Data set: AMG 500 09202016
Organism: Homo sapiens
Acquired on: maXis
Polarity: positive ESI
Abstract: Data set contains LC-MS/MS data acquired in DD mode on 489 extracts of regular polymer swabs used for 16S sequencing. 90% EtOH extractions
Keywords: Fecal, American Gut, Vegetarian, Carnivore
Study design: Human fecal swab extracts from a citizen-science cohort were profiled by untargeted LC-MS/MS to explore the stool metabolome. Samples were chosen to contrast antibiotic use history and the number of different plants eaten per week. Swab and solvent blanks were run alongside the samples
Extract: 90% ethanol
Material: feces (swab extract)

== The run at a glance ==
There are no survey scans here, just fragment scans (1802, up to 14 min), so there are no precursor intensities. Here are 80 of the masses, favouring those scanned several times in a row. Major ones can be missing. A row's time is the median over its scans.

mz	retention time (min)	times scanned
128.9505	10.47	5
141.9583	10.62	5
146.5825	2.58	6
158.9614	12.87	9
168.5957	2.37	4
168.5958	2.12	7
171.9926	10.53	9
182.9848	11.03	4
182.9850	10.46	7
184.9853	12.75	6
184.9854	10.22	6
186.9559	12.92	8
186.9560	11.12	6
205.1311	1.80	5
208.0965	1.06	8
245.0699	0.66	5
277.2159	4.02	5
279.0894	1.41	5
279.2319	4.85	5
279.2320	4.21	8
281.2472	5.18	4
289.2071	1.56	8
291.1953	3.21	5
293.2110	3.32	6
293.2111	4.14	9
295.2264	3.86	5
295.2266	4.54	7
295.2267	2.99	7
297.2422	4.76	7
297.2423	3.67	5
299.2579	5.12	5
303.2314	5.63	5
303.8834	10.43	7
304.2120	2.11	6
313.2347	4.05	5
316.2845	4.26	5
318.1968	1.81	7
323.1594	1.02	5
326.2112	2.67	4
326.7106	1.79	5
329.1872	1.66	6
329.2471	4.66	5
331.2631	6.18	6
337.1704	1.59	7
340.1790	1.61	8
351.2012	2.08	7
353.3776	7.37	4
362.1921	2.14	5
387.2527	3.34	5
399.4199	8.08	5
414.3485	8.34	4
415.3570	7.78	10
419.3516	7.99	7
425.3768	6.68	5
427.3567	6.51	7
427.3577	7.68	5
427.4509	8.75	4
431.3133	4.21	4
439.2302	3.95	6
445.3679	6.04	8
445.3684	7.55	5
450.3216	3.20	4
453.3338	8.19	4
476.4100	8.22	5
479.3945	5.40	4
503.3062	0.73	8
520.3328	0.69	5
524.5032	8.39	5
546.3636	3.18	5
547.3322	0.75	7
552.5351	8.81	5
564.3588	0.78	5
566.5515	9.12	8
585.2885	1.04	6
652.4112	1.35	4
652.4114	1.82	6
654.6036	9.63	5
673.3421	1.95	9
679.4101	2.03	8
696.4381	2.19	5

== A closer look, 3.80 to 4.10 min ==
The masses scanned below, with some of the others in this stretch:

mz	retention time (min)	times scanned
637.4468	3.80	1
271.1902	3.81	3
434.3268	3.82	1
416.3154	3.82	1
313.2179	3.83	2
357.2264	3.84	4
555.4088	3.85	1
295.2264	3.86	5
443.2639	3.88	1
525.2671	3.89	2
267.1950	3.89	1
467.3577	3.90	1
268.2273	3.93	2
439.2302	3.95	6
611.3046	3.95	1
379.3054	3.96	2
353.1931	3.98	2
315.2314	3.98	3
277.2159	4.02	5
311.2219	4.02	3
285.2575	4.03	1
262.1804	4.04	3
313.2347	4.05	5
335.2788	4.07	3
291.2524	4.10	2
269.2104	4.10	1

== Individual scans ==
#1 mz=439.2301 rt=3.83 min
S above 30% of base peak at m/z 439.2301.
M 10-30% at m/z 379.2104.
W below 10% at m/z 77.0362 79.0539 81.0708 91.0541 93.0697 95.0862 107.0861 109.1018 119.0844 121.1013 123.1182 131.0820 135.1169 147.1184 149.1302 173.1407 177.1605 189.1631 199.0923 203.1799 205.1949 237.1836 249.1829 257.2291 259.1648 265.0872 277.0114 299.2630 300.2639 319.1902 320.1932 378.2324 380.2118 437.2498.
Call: Ion C21H36NaO8+, likely [M+Na]+ of C21H36O8; structure open. Confidence 0.93.
Peak formulas, by exact mass:
  m/z 439.2301 precursor
  m/z 379.2104 C21H31O6+
  m/z 319.1902 C19H27O4+
  m/z 249.1829 C14H26NaO2+ loss of C7H10O6
  m/z 237.1836 C15H25O2+
  m/z 205.1949 C15H25+
  m/z 203.1799 C15H23+
  m/z 189.1631 C14H21+
  m/z 135.1169 C10H15+
  m/z 121.1013 C9H13+
  m/z 119.0844 C9H11+
  m/z 109.1018 C8H13+
  m/z 107.0861 C8H11+
  m/z 95.0862 C7H11+
  m/z 93.0697 C7H9+
  m/z 91.0541 C7H7+
  m/z 79.0539 C6H7+

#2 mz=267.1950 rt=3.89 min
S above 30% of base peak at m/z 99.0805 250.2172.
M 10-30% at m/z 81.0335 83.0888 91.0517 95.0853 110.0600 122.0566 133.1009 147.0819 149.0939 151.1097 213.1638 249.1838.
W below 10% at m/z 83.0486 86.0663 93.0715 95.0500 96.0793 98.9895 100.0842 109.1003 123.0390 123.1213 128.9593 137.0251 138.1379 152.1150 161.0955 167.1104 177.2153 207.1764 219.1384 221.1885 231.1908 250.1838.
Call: The ion is C16H27O3+. Confidence 0.99.
Peak formulas, by exact mass:
  m/z 249.1838 C16H25O2+ loss of H2O
  m/z 219.1384 C14H19O2+
  m/z 213.1638 C16H21+ loss of 3 H2O
  m/z 133.1009 C10H13+ loss of C6H14O3
  m/z 109.1003 C8H13+ loss of C8H14O3
  m/z 99.0805 C6H11O+ loss of C10H16O2
  m/z 95.0853 C7H11+ loss of C9H16O3
  m/z 83.0486 C5H7O+ loss of C11H20O2
  m/z 81.0335 C5H5O+ loss of C11H22O2

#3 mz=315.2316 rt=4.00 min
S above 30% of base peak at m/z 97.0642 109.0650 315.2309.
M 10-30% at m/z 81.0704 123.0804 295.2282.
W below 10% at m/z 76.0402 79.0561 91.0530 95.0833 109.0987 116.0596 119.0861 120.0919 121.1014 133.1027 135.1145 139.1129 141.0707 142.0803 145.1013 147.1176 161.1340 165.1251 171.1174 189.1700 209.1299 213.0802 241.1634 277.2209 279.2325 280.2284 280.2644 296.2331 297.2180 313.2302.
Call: The ion is C21H31O2+. Confidence 1.00.
Peak formulas, by exact mass:
  m/z 315.2309 precursor
  m/z 171.1174 C13H15+ loss of C8H16O2
  m/z 145.1013 C11H13+ loss of C10H18O2
  m/z 123.0804 C8H11O+ loss of C13H20O
  m/z 121.1014 C9H13+ loss of C12H18O2
  m/z 119.0861 C9H11+ loss of C12H20O2
  m/z 109.0650 C7H9O+
  m/z 97.0642 C6H9O+
  m/z 81.0704 C6H9+
Candidates for C21H30O2 [M+H]+, with the chance of each:
  progesterone, CC(=O)C1CCC2C3CCC4=CC(=O)CCC4(C)C3CCC12C: 29%
  C=COC1CCC2C3CCC4=CC(=O)CCC4(C)C3CCC12C: 3%
  not listed: 68%

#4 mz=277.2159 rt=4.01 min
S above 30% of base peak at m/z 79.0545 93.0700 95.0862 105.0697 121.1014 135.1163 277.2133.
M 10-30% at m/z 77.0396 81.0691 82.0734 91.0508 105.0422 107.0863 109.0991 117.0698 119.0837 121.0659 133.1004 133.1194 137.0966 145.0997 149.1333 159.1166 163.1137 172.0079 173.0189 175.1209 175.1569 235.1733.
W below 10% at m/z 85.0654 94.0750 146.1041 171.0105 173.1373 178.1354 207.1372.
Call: Tentative formulas, best first: C18H29O2+, score 0.53. Assuming C18H29O2+: peaks explained: 207.1372 C13H19O2+, 159.1166 C12H15+, 137.0966 C9H13O+, 135.1163 C10H15+, 133.1004 C10H13+, 121.1014 C9H13+, 117.0698 C9H9+, 107.0863 C8H11+, 105.0697 C8H9+, 95.0862 C7H11+, 93.0700 C7H9+, 85.0654 C5H9O+, 81.0691 C6H9+, 79.0545 C6H7+. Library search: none.

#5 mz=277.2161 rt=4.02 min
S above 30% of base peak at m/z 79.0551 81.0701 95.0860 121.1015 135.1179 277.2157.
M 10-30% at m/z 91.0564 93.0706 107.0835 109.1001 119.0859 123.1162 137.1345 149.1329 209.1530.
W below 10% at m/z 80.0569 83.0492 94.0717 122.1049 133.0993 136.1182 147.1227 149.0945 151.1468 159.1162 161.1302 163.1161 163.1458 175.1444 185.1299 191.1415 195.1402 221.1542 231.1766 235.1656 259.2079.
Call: The ion is C18H29O2+.

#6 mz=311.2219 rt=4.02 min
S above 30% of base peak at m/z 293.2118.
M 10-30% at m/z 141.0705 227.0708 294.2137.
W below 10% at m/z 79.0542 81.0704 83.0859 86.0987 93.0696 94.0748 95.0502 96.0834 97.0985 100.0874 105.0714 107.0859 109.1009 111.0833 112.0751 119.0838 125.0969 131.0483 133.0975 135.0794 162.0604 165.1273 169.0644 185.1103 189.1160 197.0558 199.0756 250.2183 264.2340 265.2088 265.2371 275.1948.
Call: Ion C18H31O4+, likely [M+H]+ of C18H30O4; structure open.

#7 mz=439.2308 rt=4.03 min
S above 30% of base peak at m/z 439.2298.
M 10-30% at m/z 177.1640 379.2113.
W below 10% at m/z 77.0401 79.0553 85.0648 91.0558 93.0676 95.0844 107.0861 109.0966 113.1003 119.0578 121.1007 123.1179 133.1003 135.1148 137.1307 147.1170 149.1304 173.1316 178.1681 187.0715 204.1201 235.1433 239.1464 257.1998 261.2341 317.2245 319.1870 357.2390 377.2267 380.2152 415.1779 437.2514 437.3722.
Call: Ion C21H36NaO8+, likely [M+Na]+ of C21H36O8; structure open. Confidence 0.94. Class: Carboxylic acids and derivatives.
Peak formulas, by exact mass:
  m/z 439.2298 precursor
  m/z 379.2113 C21H31O6+
  m/z 319.1870 C17H28NaO4+ loss of C4H8O4
  m/z 177.1640 C13H21+
  m/z 173.1316 C13H17+
  m/z 147.1170 C11H15+
  m/z 133.1003 C10H13+
  m/z 121.1007 C9H13+
  m/z 107.0861 C8H11+
  m/z 95.0844 C7H11+
  m/z 85.0648 C5H9O+

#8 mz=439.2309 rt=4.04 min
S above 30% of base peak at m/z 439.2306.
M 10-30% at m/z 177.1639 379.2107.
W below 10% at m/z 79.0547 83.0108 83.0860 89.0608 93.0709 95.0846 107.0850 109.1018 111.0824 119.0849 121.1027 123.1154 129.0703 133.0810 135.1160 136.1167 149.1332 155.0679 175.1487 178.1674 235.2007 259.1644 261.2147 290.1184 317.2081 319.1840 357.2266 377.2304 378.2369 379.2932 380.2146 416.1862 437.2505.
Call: Ion C21H36NaO8+, likely [M+Na]+ of C21H36O8; structure open. Confidence 0.94.
Peak formulas, by exact mass:
  m/z 439.2306 precursor
  m/z 379.2107 C21H31O6+
  m/z 377.2304 C20H34NaO5+ loss of CH2O3
  m/z 357.2266 C19H33O6+ loss of C2H3NaO2
  m/z 177.1639 C13H21+
  m/z 175.1487 C13H19+
  m/z 155.0679 C6H12NaO3+
  m/z 135.1160 C10H15+
  m/z 129.0703 C10H9+
  m/z 119.0849 C9H11+
  m/z 109.1018 C8H13+
  m/z 107.0850 C8H11+
  m/z 95.0846 C7H11+
  m/z 83.0860 C6H11+
  m/z 83.0108 C2H4NaO2+
  m/z 79.0547 C6H7+

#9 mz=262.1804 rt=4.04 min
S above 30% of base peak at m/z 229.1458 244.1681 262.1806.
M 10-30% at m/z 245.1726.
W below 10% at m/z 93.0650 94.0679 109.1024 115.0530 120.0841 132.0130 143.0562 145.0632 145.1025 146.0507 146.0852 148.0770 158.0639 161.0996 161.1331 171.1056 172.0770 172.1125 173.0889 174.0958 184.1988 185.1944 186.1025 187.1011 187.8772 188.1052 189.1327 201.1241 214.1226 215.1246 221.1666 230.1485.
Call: The ion is C16H24NO2+. This scan alone may not settle the call.

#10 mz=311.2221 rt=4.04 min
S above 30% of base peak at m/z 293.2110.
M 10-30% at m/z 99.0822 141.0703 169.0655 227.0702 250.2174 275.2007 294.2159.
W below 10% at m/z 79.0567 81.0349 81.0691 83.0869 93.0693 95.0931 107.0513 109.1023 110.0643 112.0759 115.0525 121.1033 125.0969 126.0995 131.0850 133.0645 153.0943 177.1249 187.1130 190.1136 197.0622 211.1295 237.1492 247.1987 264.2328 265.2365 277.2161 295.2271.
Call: Ion C18H31O4+, likely [M+H]+ of C18H30O4; structure open. Confidence 0.83.
Peak formulas, by exact mass:
  m/z 293.2110 C18H29O3+ loss of H2O
  m/z 275.2007 C18H27O2+ loss of 2 H2O
  m/z 141.0703 C11H9+
  m/z 93.0693 C7H9+

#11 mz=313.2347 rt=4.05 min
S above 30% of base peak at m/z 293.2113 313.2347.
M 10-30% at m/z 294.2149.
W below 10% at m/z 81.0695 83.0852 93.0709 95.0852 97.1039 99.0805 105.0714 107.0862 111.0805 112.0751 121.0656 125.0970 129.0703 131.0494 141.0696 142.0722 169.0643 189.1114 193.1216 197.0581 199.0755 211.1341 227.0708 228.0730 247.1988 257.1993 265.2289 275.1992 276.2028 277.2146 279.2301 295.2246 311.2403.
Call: The ion is C16H34NaO4+. This ion alone may not settle the call.

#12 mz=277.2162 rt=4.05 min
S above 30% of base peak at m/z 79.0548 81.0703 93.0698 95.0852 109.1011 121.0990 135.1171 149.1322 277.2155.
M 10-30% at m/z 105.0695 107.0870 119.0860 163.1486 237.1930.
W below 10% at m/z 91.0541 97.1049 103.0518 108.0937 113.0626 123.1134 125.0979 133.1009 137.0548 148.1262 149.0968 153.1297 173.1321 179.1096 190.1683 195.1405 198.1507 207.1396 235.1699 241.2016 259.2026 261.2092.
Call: The ion is C18H29O2+. Confidence 1.00.
Peak formulas, by exact mass:
  m/z 277.2155 precursor
  m/z 173.1321 C13H17+ loss of C5H12O2
  m/z 163.1486 C12H19+ loss of C6H10O2
  m/z 149.1322 C11H17+ loss of C7H12O2
  m/z 149.0968 C10H13O+ loss of C8H16O
  m/z 135.1171 C10H15+ loss of C8H14O2
  m/z 133.1009 C10H13+ loss of C8H16O2
  m/z 119.0860 C9H11+ loss of C9H18O2
  m/z 109.1011 C8H13+ loss of C10H16O2
  m/z 105.0695 C8H9+ loss of C10H20O2
  m/z 95.0852 C7H11+ loss of C11H18O2
  m/z 93.0698 C7H9+ loss of C11H20O2
  m/z 91.0541 C7H7+ loss of C11H22O2
  m/z 81.0703 C6H9+ loss of C12H20O2
  m/z 79.0548 C6H7+ loss of C12H22O2

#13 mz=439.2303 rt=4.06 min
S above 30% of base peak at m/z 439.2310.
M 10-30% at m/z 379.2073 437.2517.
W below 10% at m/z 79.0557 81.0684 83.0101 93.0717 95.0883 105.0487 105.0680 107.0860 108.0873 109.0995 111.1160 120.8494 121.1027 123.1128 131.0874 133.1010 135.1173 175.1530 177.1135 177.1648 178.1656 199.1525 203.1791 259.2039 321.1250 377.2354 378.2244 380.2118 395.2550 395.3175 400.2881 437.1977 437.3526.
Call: Best ion formula, uncertain: C21H36NaO8+.

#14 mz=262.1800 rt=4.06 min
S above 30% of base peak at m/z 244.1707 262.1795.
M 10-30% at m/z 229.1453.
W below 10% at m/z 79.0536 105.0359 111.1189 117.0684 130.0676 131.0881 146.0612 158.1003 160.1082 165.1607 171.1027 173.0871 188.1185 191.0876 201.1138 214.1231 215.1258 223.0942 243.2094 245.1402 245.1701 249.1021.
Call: The ion is C16H24NO2+.

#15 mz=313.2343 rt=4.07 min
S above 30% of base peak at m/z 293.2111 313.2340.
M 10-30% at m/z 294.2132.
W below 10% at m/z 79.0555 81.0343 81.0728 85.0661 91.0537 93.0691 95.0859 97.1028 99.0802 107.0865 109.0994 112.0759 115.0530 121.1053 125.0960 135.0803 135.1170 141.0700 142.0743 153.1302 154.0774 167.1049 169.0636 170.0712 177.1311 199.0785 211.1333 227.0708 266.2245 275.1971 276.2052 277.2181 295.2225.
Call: The ion is C16H34NaO4+. This ion alone may not settle the call.

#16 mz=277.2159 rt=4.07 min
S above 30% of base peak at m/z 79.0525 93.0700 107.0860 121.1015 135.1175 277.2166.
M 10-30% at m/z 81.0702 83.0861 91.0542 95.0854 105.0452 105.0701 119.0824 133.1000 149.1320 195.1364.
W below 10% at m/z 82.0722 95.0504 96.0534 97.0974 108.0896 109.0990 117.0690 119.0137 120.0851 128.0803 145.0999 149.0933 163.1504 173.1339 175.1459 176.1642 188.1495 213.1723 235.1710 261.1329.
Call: The ion is C18H29O2+. Confidence 1.00.
Peak formulas, by exact mass:
  m/z 277.2166 precursor
  m/z 149.1320 C11H17+ loss of C7H12O2
  m/z 145.0999 C11H13+ loss of C7H16O2
  m/z 135.1175 C10H15+ loss of C8H14O2
  m/z 133.1000 C10H13+ loss of C8H16O2
  m/z 121.1015 C9H13+ loss of C9H16O2
  m/z 117.0690 C9H9+ loss of C9H20O2
  m/z 107.0860 C8H11+ loss of C10H18O2
  m/z 105.0701 C8H9+ loss of C10H20O2
  m/z 95.0854 C7H11+ loss of C11H18O2
  m/z 93.0700 C7H9+ loss of C11H20O2
  m/z 91.0542 C7H7+ loss of C11H22O2
  m/z 83.0861 C6H11+ loss of C12H18O2
  m/z 81.0702 C6H9+ loss of C12H20O2

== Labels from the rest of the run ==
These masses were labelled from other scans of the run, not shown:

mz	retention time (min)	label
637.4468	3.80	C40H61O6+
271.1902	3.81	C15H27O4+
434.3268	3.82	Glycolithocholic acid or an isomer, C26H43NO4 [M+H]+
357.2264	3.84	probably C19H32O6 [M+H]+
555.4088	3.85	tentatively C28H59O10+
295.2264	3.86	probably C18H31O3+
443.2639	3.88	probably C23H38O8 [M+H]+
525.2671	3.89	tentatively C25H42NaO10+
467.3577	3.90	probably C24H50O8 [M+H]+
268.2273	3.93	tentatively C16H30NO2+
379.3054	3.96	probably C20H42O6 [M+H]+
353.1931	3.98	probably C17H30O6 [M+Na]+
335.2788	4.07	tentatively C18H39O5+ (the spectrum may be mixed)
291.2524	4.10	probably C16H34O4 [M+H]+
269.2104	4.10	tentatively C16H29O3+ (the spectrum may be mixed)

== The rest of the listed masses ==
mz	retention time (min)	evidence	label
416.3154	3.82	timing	probably [M+H-H2O]+ of the molecule that gives 434.3268 (Glycolithocholic acid or an isomer)
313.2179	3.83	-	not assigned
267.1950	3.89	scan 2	C16H27O3+
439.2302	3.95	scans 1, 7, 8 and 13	probably C21H36O8 [M+Na]+
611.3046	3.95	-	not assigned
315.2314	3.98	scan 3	C21H31O2+
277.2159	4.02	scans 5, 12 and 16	probably C18H29O2+
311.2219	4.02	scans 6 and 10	probably C18H30O4 [M+H]+
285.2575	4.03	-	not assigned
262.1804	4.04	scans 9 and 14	probably C16H24NO2+
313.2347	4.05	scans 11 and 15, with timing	probably [M+Na]+ of the molecule that gives 291.2524 (C16H34O4)

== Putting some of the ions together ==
- At 3.82 min, 2 masses probably come from one molecule, Glycolithocholic acid or an isomer (C26H43NO4): 434.3268 [M+H]+ and 416.3154 [M+H-H2O]+.
- At 4.10 min, 2 masses probably come from one molecule, C16H34O4: 291.2524 [M+H]+ and 313.2347 [M+Na]+.